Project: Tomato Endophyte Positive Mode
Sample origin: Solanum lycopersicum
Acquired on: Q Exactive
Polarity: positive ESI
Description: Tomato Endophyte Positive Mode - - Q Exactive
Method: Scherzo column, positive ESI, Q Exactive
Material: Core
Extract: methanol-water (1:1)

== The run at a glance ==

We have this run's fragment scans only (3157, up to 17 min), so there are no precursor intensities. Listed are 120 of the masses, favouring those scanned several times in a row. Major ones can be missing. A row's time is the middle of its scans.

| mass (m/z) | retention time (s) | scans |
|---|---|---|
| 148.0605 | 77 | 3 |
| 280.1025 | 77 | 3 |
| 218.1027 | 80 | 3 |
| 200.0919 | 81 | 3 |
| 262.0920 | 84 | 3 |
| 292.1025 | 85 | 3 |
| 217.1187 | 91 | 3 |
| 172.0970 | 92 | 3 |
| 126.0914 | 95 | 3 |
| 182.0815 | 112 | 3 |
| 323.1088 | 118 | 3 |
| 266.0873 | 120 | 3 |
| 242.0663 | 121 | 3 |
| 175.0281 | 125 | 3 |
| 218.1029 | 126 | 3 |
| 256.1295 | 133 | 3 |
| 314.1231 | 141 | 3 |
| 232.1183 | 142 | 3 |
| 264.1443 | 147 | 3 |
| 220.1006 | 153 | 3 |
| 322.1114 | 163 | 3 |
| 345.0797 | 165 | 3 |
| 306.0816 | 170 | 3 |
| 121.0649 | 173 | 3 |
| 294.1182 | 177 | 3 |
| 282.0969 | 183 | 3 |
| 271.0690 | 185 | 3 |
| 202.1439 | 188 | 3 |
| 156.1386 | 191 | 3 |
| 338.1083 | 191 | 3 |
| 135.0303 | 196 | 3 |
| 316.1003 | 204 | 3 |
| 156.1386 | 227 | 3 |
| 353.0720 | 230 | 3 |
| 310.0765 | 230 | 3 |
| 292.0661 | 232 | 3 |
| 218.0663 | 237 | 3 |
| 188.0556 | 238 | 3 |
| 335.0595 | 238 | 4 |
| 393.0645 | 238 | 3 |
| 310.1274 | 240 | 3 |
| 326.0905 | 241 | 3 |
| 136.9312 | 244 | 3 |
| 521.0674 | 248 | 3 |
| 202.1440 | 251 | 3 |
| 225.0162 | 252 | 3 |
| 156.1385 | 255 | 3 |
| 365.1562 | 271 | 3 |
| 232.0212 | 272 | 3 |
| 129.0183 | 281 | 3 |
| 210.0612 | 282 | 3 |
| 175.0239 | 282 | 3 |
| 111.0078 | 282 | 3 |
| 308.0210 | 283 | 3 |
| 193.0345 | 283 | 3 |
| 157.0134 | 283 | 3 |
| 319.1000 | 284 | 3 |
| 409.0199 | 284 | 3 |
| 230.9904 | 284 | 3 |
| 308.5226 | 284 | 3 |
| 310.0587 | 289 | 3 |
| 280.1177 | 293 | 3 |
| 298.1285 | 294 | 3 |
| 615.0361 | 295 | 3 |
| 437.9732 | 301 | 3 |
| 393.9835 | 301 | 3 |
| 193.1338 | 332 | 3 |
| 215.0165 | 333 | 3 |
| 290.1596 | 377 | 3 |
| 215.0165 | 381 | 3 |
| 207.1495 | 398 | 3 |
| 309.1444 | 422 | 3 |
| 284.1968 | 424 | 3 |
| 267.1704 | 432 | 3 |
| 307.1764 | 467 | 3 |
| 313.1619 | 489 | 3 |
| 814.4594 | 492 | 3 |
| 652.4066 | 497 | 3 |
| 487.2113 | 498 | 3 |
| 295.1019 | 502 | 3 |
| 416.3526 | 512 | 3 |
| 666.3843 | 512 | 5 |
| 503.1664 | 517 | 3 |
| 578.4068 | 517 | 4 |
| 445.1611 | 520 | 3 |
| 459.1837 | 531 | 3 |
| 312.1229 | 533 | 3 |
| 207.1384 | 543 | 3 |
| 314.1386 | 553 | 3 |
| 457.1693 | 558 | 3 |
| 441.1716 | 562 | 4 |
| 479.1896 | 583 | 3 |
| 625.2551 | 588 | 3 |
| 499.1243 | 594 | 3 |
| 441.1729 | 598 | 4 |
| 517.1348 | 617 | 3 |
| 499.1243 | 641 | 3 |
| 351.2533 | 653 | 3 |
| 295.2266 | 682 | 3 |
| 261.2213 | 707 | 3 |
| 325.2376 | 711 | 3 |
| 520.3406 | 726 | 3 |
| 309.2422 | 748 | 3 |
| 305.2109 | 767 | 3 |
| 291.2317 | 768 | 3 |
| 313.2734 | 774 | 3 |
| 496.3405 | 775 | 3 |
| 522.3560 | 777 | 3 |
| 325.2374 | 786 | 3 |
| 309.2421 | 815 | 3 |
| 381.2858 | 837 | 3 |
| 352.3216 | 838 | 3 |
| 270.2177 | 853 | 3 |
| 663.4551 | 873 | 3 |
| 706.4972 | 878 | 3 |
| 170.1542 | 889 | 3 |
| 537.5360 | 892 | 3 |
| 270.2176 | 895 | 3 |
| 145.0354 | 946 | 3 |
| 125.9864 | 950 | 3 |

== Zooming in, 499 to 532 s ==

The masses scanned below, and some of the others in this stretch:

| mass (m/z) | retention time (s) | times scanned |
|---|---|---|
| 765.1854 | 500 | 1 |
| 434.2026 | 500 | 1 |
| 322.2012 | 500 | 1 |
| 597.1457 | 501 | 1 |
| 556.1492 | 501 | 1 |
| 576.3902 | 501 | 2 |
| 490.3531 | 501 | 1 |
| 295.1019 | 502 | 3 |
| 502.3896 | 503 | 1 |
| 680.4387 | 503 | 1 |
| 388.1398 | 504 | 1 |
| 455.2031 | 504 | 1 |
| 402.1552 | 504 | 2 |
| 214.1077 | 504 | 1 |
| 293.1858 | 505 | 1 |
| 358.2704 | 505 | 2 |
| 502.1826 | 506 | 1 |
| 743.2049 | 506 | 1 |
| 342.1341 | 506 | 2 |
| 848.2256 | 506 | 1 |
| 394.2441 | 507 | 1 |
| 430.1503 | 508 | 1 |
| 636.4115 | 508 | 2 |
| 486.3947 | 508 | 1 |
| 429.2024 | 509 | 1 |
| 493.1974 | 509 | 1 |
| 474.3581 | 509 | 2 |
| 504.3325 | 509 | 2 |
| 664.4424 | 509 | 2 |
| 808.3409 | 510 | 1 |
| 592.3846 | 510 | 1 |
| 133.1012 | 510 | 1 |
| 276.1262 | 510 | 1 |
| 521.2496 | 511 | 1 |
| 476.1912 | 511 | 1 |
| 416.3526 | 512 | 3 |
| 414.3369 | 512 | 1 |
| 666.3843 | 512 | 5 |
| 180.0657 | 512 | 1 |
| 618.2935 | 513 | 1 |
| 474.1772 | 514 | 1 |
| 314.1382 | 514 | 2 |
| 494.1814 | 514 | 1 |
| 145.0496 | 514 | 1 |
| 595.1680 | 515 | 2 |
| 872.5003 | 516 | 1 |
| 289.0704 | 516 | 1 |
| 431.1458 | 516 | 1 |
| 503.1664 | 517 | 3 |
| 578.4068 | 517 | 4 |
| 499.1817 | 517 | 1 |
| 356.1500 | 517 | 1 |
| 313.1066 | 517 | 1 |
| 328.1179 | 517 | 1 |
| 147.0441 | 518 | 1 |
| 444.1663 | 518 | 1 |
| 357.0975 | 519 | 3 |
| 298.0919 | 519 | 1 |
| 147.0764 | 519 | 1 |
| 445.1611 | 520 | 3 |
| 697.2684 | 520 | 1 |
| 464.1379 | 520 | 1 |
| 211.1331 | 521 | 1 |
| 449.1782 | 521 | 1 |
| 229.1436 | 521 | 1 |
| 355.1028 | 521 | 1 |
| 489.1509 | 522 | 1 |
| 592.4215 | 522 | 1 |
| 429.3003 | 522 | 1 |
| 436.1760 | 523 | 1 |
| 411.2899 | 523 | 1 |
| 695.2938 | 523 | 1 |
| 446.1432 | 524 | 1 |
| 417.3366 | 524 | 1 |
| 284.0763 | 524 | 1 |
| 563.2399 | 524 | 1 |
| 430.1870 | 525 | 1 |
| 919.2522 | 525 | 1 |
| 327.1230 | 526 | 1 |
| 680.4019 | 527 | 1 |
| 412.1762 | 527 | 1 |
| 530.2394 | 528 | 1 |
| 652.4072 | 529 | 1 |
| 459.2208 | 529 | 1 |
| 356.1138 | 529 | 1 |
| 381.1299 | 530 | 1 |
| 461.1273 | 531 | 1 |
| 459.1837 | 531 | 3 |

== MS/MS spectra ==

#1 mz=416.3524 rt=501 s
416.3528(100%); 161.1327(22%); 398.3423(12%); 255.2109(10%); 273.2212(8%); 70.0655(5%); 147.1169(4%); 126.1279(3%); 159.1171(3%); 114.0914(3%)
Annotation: Tomatidine, C27H45NO2, [M+H]+, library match (level 2). SMILES CC1CCC2(NC1)OC1CC3C4CCC5CC(O)CCC5(C)C4CCC3(C)C1C2C. Class: Lipids and lipid-like molecules / Steroids and steroid derivatives.
Assigned peaks: 70.0655 C4H8N+ | 114.0914 C6H12NO+ | 126.1279 C8H16N+ | 147.1169 C11H15+ | 159.1171 C12H15+ | 161.1327 C12H17+ | 255.2109 C19H27+ | 273.2212 C19H29O+ | 398.3423 C27H44NO+ loss of H2O | 416.3528 C27H46NO2+ precursor

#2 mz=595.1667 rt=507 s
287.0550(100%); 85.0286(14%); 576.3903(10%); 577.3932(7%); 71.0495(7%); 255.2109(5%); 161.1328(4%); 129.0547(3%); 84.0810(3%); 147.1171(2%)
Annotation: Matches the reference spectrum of kaempferol-3-O-rutinoside. Formula C27H30O15, ion [M+H]+, structure CC1OC(OCC2OC(Oc3c(-c4ccc(O)cc4)oc4cc(O)cc(O)c4c3=O)C(O)C(O)C2O)C(O)C(O)C1O. Could also be Kaempferol-7-O-neohesperidoside (CC1OC(OC2C(Oc3c(-c4ccc(O)cc4)oc4cc(O)cc(O)c4c3=O)OC(CO)C(O)C2O)C(O)C(O)C1O). (Phenylpropanoids and polyketides / Flavonoids).
Assigned peaks: 71.0495 C4H7O+ | 85.0286 C4H5O2+ | 129.0547 C6H9O3+ | 287.0550 C15H11O6+

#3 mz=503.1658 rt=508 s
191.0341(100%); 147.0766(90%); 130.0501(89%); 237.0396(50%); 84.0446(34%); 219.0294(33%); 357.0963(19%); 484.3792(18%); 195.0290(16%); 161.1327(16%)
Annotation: Likely formula C24H26N2O10 ([M+H]+, ion C24H27N2O10+).
Assigned peaks: 84.0446 C4H6NO+ | 130.0501 C5H8NO3+ | 147.0766 C5H11N2O3+ | 161.1327 C12H17+ | 191.0341 C10H7O4+ | 195.0290 C9H7O5+ | 219.0294 C11H7O5+ | 237.0396 C11H9O6+ | 357.0963 C19H17O7+

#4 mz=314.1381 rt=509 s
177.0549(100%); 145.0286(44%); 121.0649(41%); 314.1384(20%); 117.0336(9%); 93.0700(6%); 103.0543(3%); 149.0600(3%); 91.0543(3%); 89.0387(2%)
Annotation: Level 2: feruloyltyramine | C18H19NO4 | [M+H]+ | COc1cc(C=CC(=O)NCCc2ccc(O)cc2)ccc1O. Compound class: Phenols.
Assigned peaks: 91.0543 C7H7+ benzyl/tropylium | 93.0700 C7H9+ | 103.0543 C8H7+ | 117.0336 C8H5O+ | 121.0649 C8H9O+ (*CCc1ccc(O)cc1) | 145.0286 C9H5O2+ | 149.0600 C9H9O2+ (*C=Cc1ccc(O)c(OC)c1) | 177.0549 C10H9O3+ feruloyl acylium | 314.1384 C18H20NO4+ precursor

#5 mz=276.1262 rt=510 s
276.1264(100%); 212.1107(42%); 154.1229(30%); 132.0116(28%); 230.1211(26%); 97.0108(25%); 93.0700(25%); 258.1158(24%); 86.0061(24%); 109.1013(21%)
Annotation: [M+H]+ of C12H21NO4S; best candidate, uncertain: 2-(7-carboxyheptyl)-1,3-thiazolidine-4-carboxylic acid, O=C(O)CCCCCCCC1NC(C(=O)O)CS1. Class: Carboxylic acids and derivatives.
Possible structures for C12H21NO4S [M+H]+ (probability): 2-(7-carboxyheptyl)-1,3-thiazolidine-4-carboxylic acid, O=C(O)CCCCCCCC1NC(C(=O)O)CS1 0.68 | none of these 0.32
Assigned peaks: 86.0061 C3H4NS+ | 93.0700 C7H9+ | 97.0108 C5H5S+ | 109.1013 C8H13+ | 132.0116 C4H6NO2S+ | 154.1229 C9H16NO+ | 212.1107 C11H18NOS+ loss of CH2O2 + H2O | 230.1211 C11H20NO2S+ loss of CH2O2 | 258.1158 C12H20NO3S+ loss of H2O | 276.1264 C12H22NO4S+ precursor

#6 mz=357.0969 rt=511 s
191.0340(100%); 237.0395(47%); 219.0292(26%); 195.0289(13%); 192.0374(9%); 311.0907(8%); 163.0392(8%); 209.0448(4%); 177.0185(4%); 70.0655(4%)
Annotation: The ion is C19H17O7+.
Assigned peaks: 163.0392 C9H7O3+ | 191.0340 C10H7O4+ | 195.0289 C9H7O5+ | 209.0448 C10H9O5+ | 219.0292 C11H7O5+ | 237.0395 C11H9O6+ | 311.0907 C18H15O5+ loss of CH2O2

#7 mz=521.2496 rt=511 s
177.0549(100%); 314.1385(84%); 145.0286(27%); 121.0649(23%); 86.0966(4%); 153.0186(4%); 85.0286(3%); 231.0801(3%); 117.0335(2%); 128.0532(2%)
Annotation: Likely formula C26H33NO9 ([M+NH4]+, ion C26H37N2O9+). Class: Organooxygen compounds.
Assigned peaks: 86.0966 C5H12N+ | 121.0649 C8H9O+ | 145.0286 C9H5O2+ | 153.0186 C7H5O4+ | 177.0549 C10H9O3+ | 314.1385 C18H20NO4+

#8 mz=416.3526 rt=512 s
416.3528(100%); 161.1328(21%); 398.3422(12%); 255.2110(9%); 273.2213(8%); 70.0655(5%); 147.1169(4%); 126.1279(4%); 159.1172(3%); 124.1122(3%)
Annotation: Neutral formula C27H45NO2 ([M+H]+); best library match Tomatidine, SMILES C1CC2C(CCC3CC(O)CCC32C)C2CC3OC4(CCC(C)CN4)C(C)C3C12C. Belongs to Lipids and lipid-like molecules > Steroids and steroid derivatives.
Assigned peaks: 70.0655 C4H8N+ | 124.1122 C8H14N+ | 126.1279 C8H16N+ | 147.1169 C11H15+ | 159.1172 C12H15+ | 161.1328 C12H17+ | 255.2110 C19H27+ | 273.2213 C19H29O+ | 398.3422 C27H44NO+ loss of H2O | 416.3528 C27H46NO2+ precursor

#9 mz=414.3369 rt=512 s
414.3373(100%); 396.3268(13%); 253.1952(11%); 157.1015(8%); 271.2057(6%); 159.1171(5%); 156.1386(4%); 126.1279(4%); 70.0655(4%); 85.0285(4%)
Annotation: Level 2: Solasodine | C27H43NO2 | [M+H]+ | CC1CCC2(NC1)OC1CC3C4CC=C5CC(O)CCC5(C)C4CCC3(C)C1C2C. Compound class: Steroids and steroid derivatives.
Assigned peaks: 70.0655 C4H8N+ | 126.1279 C8H16N+ | 157.1015 C12H13+ | 159.1171 C12H15+ | 253.1952 C19H25+ | 271.2057 C19H27O+ | 396.3268 C27H42NO+ loss of H2O | 414.3373 C27H44NO2+ precursor

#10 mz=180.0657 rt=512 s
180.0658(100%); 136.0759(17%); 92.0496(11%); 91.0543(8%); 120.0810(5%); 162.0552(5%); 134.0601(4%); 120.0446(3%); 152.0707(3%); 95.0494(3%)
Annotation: Likely formula C9H9NO3 ([M+H]+, ion C9H10NO3+).
Assigned peaks: 91.0543 C7H7+ loss of C2H3NO3 | 92.0496 C6H6N+ loss of C3H4O3 | 95.0494 C6H7O+ loss of C3H3NO2 | 120.0446 C7H6NO+ loss of C2H4O2 | 134.0601 C8H8NO+ loss of CH2O2 | 136.0759 C8H10NO+ loss of CO2 | 152.0707 C8H10NO2+ loss of CO | 162.0552 C9H8NO2+ loss of H2O | 180.0658 C9H10NO3+ precursor

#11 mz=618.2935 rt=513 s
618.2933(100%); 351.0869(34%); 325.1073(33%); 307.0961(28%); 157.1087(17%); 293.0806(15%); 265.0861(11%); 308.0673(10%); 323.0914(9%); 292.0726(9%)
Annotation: Low-mass fragments fit 157.1087 C6H13N4O+. No confident formula. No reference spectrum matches.

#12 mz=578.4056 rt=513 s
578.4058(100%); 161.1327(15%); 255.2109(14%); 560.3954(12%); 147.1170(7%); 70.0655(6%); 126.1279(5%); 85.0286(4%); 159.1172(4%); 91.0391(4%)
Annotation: The ion is C33H56NO7+. Class: Steroids and steroid derivatives.
Assigned peaks: 70.0655 C4H8N+ | 85.0286 C4H5O2+ | 91.0391 C3H7O3+ | 126.1279 C8H16N+ | 147.1170 C11H15+ | 159.1172 C12H15+ | 161.1327 C12H17+ | 255.2109 C19H27+ | 560.3954 C33H54NO6+ loss of H2O | 578.4058 C33H56NO7+ precursor

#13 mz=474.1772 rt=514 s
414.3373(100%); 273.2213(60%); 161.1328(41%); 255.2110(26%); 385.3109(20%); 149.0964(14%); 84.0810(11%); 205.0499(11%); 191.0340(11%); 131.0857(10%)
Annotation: Low-mass fragments fit 161.1328 C12H17+, 149.0964 C10H13O+, 131.0857 C10H11+, 84.0810 C5H10N+. No confident formula. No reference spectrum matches.

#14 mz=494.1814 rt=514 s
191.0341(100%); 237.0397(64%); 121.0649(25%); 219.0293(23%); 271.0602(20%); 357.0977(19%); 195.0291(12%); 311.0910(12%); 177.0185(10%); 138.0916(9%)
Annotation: Tentative formulas, best first: C27H28NO8+ 0.84; C19H32N3O10S+ 0.10. Assuming C27H28NO8+: fragments: 357.0977 C19H17O7+, 311.0910 C18H15O5+, 271.0602 C15H11O5+, 237.0397 C11H9O6+, 219.0293 C11H7O5+, 195.0291 C9H7O5+, 191.0341 C10H7O4+, 177.0185 C9H5O4+, 138.0916 C8H12NO+, 121.0649 C8H9O+. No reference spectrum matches.

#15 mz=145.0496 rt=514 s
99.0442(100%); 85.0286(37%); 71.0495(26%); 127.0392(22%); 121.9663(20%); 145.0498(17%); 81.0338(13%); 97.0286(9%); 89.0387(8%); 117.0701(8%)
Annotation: The ion is C6H9O4+. May be an in-source fragment.
Assigned peaks: 71.0495 C4H7O+ loss of C2H2O3 | 81.0338 C5H5O+ loss of CH2O2 + H2O | 85.0286 C4H5O2+ loss of C2H4O2 | 97.0286 C5H5O2+ loss of CH4O2 | 99.0442 C5H7O2+ loss of CH2O2 | 127.0392 C6H7O3+ loss of H2O | 145.0498 C6H9O4+ precursor

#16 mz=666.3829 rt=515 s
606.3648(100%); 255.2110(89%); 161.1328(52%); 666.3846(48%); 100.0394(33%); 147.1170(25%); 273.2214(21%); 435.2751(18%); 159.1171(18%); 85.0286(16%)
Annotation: Best ion formula, uncertain: C35H56NO11+.
Assigned peaks: 85.0286 C4H5O2+ | 100.0394 C4H6NO2+ | 147.1170 C11H15+ | 159.1171 C12H15+ | 161.1328 C12H17+ | 255.2110 C19H27+ | 273.2214 C19H29O+ | 435.2751 C25H39O6+ | 606.3648 C33H52NO9+ loss of C2H4O2 | 666.3846 C35H56NO11+ precursor

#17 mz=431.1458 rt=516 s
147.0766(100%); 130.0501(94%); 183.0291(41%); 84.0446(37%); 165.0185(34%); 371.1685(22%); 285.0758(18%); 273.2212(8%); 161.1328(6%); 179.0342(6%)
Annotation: Likely formula C21H22N2O8 ([M+H]+, ion C21H23N2O8+). Class: Flavonoids.
Assigned peaks: 84.0446 C4H6NO+ | 130.0501 C5H8NO3+ | 147.0766 C5H11N2O3+ | 161.1328 C12H17+ | 165.0185 C8H5O4+ | 179.0342 C9H7O4+ | 183.0291 C8H7O5+ | 285.0758 C16H13O5+

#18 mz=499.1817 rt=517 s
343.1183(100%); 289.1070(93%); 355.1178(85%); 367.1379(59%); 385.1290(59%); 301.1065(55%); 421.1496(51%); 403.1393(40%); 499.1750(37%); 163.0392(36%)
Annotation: The ion is C23H31O12+.
Assigned peaks: 163.0392 C9H7O3+ | 289.1070 C16H17O5+ | 301.1065 C17H17O5+ | 355.1178 C20H19O6+ | 367.1379 C18H23O8+ | 385.1290 C21H21O7+ | 403.1393 C21H23O8+ | 421.1496 C21H25O9+ loss of C2H6O3

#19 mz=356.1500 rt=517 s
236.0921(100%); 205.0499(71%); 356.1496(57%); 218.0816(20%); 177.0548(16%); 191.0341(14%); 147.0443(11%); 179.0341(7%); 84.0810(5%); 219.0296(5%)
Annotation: The ion is C20H22NO5+. Class: Flavonoids.
Assigned peaks: 84.0810 C5H10N+ | 147.0443 C9H7O2+ | 177.0548 C10H9O3+ | 179.0341 C9H7O4+ | 191.0341 C10H7O4+ | 205.0499 C11H9O4+ | 218.0816 C12H12NO3+ | 219.0296 C11H7O5+ | 236.0921 C12H14NO4+ | 356.1496 C20H22NO5+ precursor

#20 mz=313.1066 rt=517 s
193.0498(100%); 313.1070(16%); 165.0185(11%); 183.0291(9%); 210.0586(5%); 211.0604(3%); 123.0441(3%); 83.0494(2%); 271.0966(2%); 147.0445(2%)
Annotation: Likely formula C18H16O5 ([M+H]+, ion C18H17O5+).
Possible structures for C18H16O5 [M+H]+ (probability): C=CCc1c(O)cc(O)c2c1OC(c1ccc(O)cc1)CC2=O 0.08 | C=CCc1c(O)cc(O)c(C(=O)C=Cc2ccc(O)cc2)c1O 0.08 | C=CCc1c(O)cc2c(c1O)C(=O)CC(c1ccc(O)cc1)O2 0.08 | none of these 0.76
Assigned peaks: 165.0185 C8H5O4+ | 183.0291 C8H7O5+ | 193.0498 C10H9O4+ | 313.1070 C18H17O5+ precursor

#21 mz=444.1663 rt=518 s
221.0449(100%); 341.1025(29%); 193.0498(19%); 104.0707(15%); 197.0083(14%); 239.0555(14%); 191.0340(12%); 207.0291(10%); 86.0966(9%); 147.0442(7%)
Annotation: Best ion formula, uncertain: C23H26NO8+.
Assigned peaks: 86.0966 C5H12N+ | 104.0707 C4H10NO2+ | 147.0442 C9H7O2+ | 191.0340 C10H7O4+ | 193.0498 C10H9O4+ | 197.0083 C8H5O6+ | 207.0291 C10H7O5+ | 221.0449 C11H9O5+ | 239.0555 C11H11O6+ | 341.1025 C19H17O6+

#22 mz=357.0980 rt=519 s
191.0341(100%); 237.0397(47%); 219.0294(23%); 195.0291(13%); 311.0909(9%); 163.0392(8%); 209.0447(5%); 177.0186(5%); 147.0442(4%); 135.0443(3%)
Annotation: The ion is C19H17O7+.
Assigned peaks: 147.0442 C9H7O2+ | 163.0392 C9H7O3+ | 177.0186 C9H5O4+ | 191.0341 C10H7O4+ | 195.0291 C9H7O5+ | 209.0447 C10H9O5+ | 219.0294 C11H7O5+ | 237.0397 C11H9O6+ | 311.0909 C18H15O5+ loss of CH2O2

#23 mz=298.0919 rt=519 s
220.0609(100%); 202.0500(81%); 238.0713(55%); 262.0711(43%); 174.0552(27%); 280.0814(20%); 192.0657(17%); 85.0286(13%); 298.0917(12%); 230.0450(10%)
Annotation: Level 3: related to the [M+H]+ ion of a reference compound, O=C(O)CCC(Nc1c(O)cccc1C(=O)O)C(=O)O, with +CH2 (+14.0157 Da). Ion C13H16NO7+, neutral C13H15NO7. Likely change: one more CH2 (methylated form or homolog). The formula is firmer than the structure.
Assigned peaks: 85.0286 C4H5O2+ | 174.0552 C10H8NO2+ | 192.0657 C10H10NO3+ | 202.0500 C11H8NO3+ | 220.0609 C11H10NO4+ loss of C2H6O3 | 230.0450 C12H8NO4+ | 238.0713 C11H12NO5+ loss of C2H4O2 | 262.0711 C13H12NO5+ loss of 2 H2O | 280.0814 C13H14NO6+ loss of H2O | 298.0917 C13H16NO7+ precursor

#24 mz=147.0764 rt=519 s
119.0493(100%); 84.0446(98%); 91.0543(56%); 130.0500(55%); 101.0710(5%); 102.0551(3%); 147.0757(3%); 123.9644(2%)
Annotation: The ion is C5H11N2O3+.

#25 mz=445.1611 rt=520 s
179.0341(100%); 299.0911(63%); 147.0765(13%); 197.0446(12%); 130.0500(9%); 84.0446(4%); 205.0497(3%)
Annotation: Likely formula C22H24N2O8 ([M+H]+, ion C22H25N2O8+). Class: Flavonoids.
Assigned peaks: 84.0446 C4H6NO+ | 130.0500 C5H8NO3+ | 147.0765 C5H11N2O3+ | 179.0341 C9H7O4+ | 197.0446 C9H9O5+ | 299.0911 C17H15O5+

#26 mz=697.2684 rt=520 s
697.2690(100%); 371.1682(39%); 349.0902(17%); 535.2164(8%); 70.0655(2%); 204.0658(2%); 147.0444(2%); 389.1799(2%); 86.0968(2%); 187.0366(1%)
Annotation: Likely formula C31H46O16 ([M+Na]+, ion C31H46NaO16+). Class: Fatty Acyls.
Assigned peaks: 147.0444 C9H7O2+ | 349.0902 C15H18NaO8+ | 371.1682 C16H28NaO8+ | 535.2164 C25H36NaO11+ | 697.2690 C31H46NaO16+ precursor

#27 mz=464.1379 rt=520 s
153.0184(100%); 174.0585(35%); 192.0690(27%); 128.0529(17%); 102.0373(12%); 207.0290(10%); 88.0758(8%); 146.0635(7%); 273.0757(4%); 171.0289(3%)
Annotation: Tentative formulas, best first: C22H26NO8S+ 0.87. Assuming C22H26NO8S+: peaks explained: 273.0757 C15H13O5+, 207.0290 C10H7O5+, 192.0690 C7H14NO3S+, 174.0585 C7H12NO2S+, 153.0184 C7H5O4+. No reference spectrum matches.

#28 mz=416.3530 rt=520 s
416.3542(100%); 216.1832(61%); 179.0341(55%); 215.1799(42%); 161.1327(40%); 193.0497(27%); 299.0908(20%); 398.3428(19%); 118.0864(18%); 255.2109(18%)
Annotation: The ion is C27H46NO2+.
Assigned peaks: 118.0864 C5H12NO2+ | 161.1327 C12H17+ | 215.1799 C16H23+ | 255.2109 C19H27+ | 398.3428 C27H44NO+ loss of H2O | 416.3542 C27H46NO2+ precursor

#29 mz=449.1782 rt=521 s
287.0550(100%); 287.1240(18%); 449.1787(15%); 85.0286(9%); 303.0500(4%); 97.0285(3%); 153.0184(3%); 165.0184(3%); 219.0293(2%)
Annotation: Likely formula C21H30O9 ([M+Na]+, ion C21H30NaO9+).

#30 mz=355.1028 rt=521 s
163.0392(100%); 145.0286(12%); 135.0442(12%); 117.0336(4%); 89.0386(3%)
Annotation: [M+H]+ of Chlorogenic Acid (C16H18O9); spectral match. O=C(C=Cc1ccc(O)c(O)c1)OC1CC(O)(C(=O)O)CC(O)C1O The isomer Cryptochlorogenic acid (O=C(C=Cc1ccc(O)c(O)c1)OC1C(O)CC(O)(C(=O)O)CC1O) fits about as well. (Organooxygen compounds).
Assigned peaks: 89.0386 C7H5+ | 117.0336 C8H5O+ | 135.0442 C8H7O2+ | 145.0286 C9H5O2+ | 163.0392 C9H7O3+

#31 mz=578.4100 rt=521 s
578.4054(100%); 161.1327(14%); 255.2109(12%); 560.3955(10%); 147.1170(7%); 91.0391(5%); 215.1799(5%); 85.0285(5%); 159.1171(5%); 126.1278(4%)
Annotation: Low-mass fragments fit 161.1327 C12H17+, 159.1171 C12H15+, 147.1170 C11H15+, 126.1278 C8H16N+, 91.0391 C3H7O3+, 85.0285 C4H5O2+. No confident formula. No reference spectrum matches.

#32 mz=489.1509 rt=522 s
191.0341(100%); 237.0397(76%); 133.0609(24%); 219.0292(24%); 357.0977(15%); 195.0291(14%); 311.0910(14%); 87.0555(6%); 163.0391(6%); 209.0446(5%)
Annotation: Tentative formulas, best first: C23H25N2O10+ 0.58. The first would be C23H24N2O10 as [M+H]+. Assuming C23H25N2O10+: fragments: 357.0977 C19H17O7+, 311.0910 C18H15O5+, 237.0397 C11H9O6+, 219.0292 C11H7O5+, 209.0446 C10H9O5+, 195.0291 C9H7O5+, 191.0341 C10H7O4+, 163.0391 C9H7O3+, 133.0609 C4H9N2O3+, 87.0555 C3H7N2O+. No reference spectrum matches.

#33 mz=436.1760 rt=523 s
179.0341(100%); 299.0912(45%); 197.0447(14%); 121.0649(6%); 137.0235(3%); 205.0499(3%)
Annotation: The ion is C25H26NO6+.
Assigned peaks: 121.0649 C8H9O+ | 179.0341 C9H7O4+ | 197.0447 C9H9O5+ | 299.0912 C17H15O5+

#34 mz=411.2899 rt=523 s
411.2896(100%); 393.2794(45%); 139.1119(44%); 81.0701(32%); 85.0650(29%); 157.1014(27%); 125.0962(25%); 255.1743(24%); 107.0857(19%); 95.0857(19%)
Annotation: The ion is C27H39O3+.
Assigned peaks: 81.0701 C6H9+ | 85.0650 C5H9O+ | 95.0857 C7H11+ | 107.0857 C8H11+ | 125.0962 C8H13O+ | 139.1119 C9H15O+ | 157.1014 C12H13+ | 255.1743 C18H23O+ | 393.2794 C27H37O2+ loss of H2O | 411.2896 C27H39O3+ precursor

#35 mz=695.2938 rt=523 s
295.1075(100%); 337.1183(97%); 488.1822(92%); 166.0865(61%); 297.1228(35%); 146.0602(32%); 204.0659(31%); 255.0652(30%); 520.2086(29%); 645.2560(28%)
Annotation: Likely formula C35H42N4O11 ([M+H]+, ion C35H43N4O11+). Class: Tetrapyrroles and derivatives.
Assigned peaks: 146.0602 C9H8NO+ | 166.0865 C9H12NO2+ | 204.0659 C11H10NO3+ | 255.0652 C15H11O4+ | 295.1075 C17H15N2O3+ | 297.1228 C17H17N2O3+ | 337.1183 C19H17N2O4+ | 488.1822 C27H26N3O6+ | 520.2086 C28H30N3O7+ | 645.2560 C34H37N4O9+

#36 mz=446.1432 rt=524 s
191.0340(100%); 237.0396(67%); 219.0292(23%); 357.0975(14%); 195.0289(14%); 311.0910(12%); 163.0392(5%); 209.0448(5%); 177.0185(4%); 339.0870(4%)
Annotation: Best ion formula, uncertain: C22H24NO9+.
Assigned peaks: 163.0392 C9H7O3+ | 191.0340 C10H7O4+ | 195.0289 C9H7O5+ | 209.0448 C10H9O5+ | 219.0292 C11H7O5+ | 237.0396 C11H9O6+ | 311.0910 C18H15O5+ | 357.0975 C19H17O7+ loss of C3H7NO2

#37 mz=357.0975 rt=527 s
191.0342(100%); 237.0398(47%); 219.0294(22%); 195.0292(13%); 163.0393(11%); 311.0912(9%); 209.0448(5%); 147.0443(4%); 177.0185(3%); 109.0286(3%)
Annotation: The ion is C19H17O7+.
Assigned peaks: 163.0393 C9H7O3+ | 191.0342 C10H7O4+ | 195.0292 C9H7O5+ | 209.0448 C10H9O5+ | 219.0294 C11H7O5+ | 237.0398 C11H9O6+ | 311.0912 C18H15O5+ loss of CH2O2

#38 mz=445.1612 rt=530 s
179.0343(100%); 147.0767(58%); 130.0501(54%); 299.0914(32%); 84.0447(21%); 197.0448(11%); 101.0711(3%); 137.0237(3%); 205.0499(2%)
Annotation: Likely formula C22H24N2O8 ([M+H]+, ion C22H25N2O8+). Class: Flavonoids.
Assigned peaks: 84.0447 C4H6NO+ | 130.0501 C5H8NO3+ | 147.0767 C5H11N2O3+ | 179.0343 C9H7O4+ | 197.0448 C9H9O5+ | 299.0914 C17H15O5+

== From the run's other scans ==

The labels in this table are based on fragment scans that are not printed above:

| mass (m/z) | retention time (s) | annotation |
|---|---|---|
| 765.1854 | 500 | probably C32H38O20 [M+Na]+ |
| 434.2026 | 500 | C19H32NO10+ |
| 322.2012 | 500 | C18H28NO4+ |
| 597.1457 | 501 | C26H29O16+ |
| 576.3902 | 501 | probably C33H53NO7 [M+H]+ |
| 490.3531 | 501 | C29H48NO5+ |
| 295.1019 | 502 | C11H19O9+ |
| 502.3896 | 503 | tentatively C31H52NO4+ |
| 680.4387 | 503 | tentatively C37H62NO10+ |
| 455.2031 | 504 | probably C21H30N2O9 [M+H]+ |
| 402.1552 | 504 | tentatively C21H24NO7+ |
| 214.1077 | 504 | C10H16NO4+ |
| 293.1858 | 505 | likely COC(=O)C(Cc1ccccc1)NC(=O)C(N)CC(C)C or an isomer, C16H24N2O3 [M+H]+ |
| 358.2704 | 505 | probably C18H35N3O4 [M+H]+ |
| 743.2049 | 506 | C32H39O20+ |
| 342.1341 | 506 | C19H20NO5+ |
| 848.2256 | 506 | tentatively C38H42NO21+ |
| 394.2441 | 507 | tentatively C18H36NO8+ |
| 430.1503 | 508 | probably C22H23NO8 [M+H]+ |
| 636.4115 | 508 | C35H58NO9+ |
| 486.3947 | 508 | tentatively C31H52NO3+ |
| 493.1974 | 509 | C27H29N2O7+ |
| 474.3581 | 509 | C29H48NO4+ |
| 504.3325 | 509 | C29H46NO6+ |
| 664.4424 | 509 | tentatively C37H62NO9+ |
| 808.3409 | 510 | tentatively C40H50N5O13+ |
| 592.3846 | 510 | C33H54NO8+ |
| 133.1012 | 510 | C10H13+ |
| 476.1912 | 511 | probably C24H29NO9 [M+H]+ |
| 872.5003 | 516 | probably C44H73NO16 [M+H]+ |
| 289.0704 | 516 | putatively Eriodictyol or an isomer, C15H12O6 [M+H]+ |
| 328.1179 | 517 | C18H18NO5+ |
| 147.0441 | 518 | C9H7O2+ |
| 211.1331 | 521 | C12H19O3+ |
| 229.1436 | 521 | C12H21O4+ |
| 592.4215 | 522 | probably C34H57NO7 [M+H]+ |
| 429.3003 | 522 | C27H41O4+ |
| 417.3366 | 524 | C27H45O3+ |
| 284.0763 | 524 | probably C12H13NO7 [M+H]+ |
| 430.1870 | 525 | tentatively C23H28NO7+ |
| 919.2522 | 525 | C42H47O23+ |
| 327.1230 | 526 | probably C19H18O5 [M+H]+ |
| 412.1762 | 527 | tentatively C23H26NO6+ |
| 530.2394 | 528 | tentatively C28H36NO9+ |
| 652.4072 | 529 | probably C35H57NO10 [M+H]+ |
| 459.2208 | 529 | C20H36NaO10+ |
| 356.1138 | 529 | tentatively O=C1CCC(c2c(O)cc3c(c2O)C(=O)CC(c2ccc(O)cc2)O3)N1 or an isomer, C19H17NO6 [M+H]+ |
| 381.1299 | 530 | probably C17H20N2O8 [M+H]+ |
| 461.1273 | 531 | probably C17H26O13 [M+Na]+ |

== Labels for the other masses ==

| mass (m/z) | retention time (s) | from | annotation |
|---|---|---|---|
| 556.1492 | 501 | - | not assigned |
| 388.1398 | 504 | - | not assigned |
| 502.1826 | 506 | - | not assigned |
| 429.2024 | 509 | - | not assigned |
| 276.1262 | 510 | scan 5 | tentatively 2-(7-carboxyheptyl)-1,3-thiazolidine-4-carboxylic acid, C12H21NO4S [M+H]+ |
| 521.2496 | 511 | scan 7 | probably C26H33NO9 [M+NH4]+ |
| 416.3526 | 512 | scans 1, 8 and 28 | putatively Tomatidine, C27H45NO2 [M+H]+ |
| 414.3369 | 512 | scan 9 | putatively Solasodine, C27H43NO2 [M+H]+ |
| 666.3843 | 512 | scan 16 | tentatively C35H56NO11+ |
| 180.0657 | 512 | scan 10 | probably C9H9NO3 [M+H]+ |
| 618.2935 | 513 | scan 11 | not assigned |
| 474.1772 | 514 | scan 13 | not assigned |
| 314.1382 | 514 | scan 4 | putatively feruloyltyramine, C18H19NO4 [M+H]+ |
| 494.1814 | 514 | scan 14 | not assigned |
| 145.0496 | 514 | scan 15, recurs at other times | C6H9O4+ (perhaps background, or a peak's tail) |
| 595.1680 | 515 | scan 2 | putatively kaempferol-3-O-rutinoside or an isomer, C27H30O15 [M+H]+ |
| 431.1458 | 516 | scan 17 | probably C21H22N2O8 [M+H]+ |
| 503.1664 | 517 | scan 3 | probably C24H26N2O10 [M+H]+ |
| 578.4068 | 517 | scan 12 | C33H56NO7+ |
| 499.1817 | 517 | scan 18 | C23H31O12+ |
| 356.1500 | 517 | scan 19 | C20H22NO5+ |
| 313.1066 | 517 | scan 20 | probably C18H16O5 [M+H]+ |
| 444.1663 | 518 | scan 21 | tentatively C23H26NO8+ |
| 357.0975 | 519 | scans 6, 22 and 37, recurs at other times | C19H17O7+ (perhaps background, or a peak's tail) |
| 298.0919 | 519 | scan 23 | probably C13H15NO7 [M+H]+ |
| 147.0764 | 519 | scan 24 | probably C5H11N2O3+ |
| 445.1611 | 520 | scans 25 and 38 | probably C22H24N2O8 [M+H]+ |
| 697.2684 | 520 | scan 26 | probably C31H46O16 [M+Na]+ |
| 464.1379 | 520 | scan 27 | not assigned |
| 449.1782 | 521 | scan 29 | probably C21H30O9 [M+Na]+ |
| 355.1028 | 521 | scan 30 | putatively Chlorogenic Acid or an isomer, C16H18O9 [M+H]+ |
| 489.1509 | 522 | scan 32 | not assigned |
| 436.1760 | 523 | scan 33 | C25H26NO6+ |
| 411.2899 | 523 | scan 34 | C27H39O3+ |
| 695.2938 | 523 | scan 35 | probably C35H42N4O11 [M+H]+ |
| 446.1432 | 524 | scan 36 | tentatively C22H24NO9+ |
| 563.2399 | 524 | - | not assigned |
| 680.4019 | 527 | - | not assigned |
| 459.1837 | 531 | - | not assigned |